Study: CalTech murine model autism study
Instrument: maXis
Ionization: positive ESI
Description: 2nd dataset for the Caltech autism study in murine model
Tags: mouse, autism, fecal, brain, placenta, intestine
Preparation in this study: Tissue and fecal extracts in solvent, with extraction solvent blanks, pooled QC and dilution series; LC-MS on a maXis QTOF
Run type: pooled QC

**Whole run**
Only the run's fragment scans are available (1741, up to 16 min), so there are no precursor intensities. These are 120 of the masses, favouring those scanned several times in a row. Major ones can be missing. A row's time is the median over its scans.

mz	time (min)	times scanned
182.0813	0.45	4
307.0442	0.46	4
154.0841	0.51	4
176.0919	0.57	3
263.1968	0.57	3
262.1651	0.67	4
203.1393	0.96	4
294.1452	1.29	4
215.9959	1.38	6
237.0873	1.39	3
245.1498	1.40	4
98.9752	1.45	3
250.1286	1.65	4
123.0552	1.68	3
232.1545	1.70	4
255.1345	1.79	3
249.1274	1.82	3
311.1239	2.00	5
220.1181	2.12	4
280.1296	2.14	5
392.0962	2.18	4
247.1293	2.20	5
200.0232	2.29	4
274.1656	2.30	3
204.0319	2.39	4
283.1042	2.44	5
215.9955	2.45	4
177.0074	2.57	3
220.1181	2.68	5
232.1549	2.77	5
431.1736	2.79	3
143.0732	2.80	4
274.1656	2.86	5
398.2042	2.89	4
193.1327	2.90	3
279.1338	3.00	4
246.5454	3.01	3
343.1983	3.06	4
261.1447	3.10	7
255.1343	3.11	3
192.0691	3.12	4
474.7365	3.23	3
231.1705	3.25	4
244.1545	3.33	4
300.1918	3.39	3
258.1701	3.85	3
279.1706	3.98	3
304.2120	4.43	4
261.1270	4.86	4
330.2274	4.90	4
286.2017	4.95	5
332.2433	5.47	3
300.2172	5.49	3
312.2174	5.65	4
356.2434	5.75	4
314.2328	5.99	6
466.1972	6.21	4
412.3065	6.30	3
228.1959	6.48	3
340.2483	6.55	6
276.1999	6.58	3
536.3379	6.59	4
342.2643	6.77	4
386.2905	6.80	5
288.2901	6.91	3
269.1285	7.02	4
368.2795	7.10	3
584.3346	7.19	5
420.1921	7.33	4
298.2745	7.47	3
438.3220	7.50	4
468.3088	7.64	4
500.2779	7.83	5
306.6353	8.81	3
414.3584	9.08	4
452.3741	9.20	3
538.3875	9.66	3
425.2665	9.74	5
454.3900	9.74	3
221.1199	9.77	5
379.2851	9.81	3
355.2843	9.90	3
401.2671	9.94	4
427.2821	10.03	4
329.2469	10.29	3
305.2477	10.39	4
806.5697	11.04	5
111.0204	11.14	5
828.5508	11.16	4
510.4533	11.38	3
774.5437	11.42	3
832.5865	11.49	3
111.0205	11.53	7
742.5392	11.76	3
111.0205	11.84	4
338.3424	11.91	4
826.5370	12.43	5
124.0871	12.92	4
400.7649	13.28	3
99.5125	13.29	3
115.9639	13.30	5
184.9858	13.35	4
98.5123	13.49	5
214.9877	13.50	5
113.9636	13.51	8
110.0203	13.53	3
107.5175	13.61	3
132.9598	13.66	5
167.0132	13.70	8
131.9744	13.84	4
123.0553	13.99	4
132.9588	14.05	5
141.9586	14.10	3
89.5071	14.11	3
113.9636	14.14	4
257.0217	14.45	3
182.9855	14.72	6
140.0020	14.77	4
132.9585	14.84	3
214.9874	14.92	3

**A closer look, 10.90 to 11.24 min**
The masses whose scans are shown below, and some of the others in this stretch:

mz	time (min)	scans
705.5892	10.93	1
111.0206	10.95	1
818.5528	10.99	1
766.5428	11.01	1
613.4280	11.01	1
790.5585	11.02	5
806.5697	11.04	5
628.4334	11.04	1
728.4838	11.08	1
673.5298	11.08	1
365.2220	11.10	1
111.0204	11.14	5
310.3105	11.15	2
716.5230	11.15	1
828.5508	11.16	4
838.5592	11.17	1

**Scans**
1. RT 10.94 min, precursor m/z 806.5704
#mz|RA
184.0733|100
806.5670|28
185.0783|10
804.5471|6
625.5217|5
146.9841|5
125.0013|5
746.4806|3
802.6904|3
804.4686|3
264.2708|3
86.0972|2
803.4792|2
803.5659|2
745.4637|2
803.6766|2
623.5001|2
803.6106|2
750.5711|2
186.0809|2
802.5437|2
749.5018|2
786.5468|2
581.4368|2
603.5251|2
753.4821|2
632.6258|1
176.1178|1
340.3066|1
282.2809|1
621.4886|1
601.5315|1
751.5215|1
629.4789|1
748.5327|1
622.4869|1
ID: Likely formula C46H80NO8P ([M+H]+, ion C46H81NO8P+). (p = 0.88) Class: Glycerophospholipids. This scan alone may not settle the call.

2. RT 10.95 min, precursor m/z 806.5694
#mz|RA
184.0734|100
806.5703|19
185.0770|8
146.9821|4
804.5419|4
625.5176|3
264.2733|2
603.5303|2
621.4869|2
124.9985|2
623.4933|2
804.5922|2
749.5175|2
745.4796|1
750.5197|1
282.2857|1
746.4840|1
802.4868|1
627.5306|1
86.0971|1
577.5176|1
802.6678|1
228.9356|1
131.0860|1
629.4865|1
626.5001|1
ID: Likely formula C46H80NO8P ([M+H]+, ion C46H81NO8P+). This scan alone may not settle the call. (p = 0.78)

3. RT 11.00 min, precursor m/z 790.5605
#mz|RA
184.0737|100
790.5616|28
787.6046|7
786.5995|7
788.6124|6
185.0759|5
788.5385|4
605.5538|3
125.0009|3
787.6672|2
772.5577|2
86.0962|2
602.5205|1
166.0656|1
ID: Tentatively the lipid PC 34:2;O2 (C42H80NO10P, [M+H]+). This scan alone may not settle the call. (p = 0.54)

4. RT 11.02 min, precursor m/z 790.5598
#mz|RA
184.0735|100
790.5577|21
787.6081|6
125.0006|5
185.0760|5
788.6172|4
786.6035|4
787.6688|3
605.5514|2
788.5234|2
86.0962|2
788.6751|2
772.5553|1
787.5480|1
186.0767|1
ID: Assigned product ions: 184.0735 C5H15NO4P+, 125.0006 C2H6O4P+. Likely formula C42H80NO10P ([M+H]+, ion C42H81NO10P+). (p = 0.92) Class: Glycerophospholipids.

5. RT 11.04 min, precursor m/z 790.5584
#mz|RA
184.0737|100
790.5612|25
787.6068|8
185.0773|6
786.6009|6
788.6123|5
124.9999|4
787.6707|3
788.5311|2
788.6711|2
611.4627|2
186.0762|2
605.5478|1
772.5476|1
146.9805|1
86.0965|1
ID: Likely formula C42H80NO10P ([M+H]+, ion C42H81NO10P+). (p = 0.92) Class: Glycerophospholipids.

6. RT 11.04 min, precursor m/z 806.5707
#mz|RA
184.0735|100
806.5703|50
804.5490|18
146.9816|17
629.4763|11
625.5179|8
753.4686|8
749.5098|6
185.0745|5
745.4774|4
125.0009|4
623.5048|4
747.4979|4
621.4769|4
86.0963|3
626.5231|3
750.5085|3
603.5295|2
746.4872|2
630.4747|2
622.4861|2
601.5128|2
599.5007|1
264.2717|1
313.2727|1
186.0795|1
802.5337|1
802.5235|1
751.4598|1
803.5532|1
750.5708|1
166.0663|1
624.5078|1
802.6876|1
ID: Fragment formulas: 749.5098 C43H74O8P+, 184.0735 C5H15NO4P+, 125.0009 C2H6O4P+. Likely formula C46H80NO8P ([M+H]+, ion C46H81NO8P+). (p = 0.92) Class: Glycerophospholipids.

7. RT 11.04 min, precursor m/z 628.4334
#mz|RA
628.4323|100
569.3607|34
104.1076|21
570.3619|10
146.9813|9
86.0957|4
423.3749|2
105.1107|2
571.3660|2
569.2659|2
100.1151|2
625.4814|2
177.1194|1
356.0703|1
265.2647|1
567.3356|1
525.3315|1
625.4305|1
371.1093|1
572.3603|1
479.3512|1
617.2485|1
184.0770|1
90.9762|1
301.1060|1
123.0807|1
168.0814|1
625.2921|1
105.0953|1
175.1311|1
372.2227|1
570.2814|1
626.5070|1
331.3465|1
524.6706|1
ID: Ranked ion formulas (unconfirmed): C32H64NNaO7P+, score 0.13. Neutral losses: C3H9N to 569.3607. Small ions: 104.1076 C5H14NO+.

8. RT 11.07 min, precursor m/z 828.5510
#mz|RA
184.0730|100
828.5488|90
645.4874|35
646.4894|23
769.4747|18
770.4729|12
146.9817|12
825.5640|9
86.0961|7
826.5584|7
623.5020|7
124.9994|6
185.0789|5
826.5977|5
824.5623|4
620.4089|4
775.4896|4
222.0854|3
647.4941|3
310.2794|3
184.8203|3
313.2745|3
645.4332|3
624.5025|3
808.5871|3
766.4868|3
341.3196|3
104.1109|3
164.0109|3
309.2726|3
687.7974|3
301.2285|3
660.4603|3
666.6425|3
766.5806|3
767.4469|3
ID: Assigned product ions: 770.4729 C42H70NNaO8P+, 146.9817 C2H5NaO4P+, 86.0961 C5H12N+. Best ion formula, uncertain: C46H80NNaO8P+. (p = 0.89) Class: Glycerophospholipids.

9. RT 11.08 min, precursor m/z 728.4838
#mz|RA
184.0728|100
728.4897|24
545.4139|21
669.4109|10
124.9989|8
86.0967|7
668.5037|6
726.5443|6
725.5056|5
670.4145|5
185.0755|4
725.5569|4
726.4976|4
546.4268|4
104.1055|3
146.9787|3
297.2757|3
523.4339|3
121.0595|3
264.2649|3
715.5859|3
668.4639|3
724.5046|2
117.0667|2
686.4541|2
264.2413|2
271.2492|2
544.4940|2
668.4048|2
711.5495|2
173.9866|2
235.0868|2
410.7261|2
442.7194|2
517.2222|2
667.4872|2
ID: Best ion formula, uncertain: C37H72NNaO9P+. (p = 0.82) Class: Glycerophospholipids. This scan alone may not settle the call.

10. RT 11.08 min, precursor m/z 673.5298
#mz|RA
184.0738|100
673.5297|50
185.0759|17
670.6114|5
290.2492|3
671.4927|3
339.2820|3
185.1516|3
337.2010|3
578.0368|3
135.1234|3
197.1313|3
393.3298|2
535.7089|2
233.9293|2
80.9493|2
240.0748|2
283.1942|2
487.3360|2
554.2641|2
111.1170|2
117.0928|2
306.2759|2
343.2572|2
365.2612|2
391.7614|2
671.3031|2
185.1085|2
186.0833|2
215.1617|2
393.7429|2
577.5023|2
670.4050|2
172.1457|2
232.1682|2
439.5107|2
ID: [M+H]+ of SM 32:2;O2, C37H73N2O6P (rule-based lipid annotation).

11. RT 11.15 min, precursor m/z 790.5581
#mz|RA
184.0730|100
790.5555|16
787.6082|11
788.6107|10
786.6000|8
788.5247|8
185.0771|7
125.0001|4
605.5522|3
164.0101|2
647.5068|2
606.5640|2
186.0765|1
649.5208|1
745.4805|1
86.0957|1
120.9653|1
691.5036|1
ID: Likely formula C42H80NO10P ([M+H]+, ion C42H81NO10P+). (p = 0.90) Class: Glycerophospholipids.

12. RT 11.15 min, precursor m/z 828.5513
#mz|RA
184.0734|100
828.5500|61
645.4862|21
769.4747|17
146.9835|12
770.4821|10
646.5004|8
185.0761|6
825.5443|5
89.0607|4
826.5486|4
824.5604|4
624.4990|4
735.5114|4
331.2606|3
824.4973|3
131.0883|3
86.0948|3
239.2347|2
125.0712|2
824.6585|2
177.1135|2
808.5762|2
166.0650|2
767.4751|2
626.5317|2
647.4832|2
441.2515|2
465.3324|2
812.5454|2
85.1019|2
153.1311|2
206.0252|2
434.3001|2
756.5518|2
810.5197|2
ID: Best ion formula, uncertain: C46H80NNaO8P+. (p = 0.88) Class: Glycerophospholipids. This scan alone may not settle the call.

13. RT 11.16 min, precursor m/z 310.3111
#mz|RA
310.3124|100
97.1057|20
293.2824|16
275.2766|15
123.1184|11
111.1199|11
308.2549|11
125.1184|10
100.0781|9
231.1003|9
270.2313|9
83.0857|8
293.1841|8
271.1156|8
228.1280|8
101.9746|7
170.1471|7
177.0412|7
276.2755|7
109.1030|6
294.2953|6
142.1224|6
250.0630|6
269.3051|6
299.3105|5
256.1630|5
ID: Composition C20H40NO+; not identified further. This scan alone may not settle the call.

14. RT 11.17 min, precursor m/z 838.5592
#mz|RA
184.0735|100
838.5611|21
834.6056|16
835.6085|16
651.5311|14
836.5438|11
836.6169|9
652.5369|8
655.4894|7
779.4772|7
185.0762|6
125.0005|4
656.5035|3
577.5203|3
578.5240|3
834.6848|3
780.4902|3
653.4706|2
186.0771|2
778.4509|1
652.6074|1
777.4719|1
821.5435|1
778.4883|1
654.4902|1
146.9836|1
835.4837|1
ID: Fragments: 655.4894 C34H72O9P+, 651.5311 C36H76O7P+, 184.0735 C5H15NO4P+. Best ion formula, uncertain: C46H81NO10P+. (p = 0.80) Class: Glycerophospholipids.

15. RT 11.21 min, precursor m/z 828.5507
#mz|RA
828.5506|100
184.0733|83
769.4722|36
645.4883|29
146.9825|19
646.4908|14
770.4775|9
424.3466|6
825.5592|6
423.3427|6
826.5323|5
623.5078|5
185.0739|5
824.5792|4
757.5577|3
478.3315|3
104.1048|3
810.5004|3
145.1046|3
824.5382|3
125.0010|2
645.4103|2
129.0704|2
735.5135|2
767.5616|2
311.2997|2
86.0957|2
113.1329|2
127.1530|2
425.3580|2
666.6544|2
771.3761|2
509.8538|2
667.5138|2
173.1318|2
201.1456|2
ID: Best ion formula, uncertain: C46H80NNaO8P+. (p = 0.89) Class: Glycerophospholipids.

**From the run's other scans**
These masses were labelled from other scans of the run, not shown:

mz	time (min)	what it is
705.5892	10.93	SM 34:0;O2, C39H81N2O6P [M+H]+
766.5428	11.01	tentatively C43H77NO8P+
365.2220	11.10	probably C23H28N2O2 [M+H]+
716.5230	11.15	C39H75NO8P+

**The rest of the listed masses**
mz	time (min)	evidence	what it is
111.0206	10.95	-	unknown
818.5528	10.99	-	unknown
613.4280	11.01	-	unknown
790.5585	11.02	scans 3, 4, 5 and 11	tentatively PC 34:2;O2, C42H80NO10P [M+H]+
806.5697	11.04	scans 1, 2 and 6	probably C46H80NO8P [M+H]+
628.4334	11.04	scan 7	unknown
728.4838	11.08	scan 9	tentatively C37H72NNaO9P+
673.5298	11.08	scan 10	SM 32:2;O2, C37H73N2O6P [M+H]+
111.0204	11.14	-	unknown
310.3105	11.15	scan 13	probably C20H40NO+
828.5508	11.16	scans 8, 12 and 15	tentatively C46H80NNaO8P+
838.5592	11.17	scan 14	tentatively C46H81NO10P+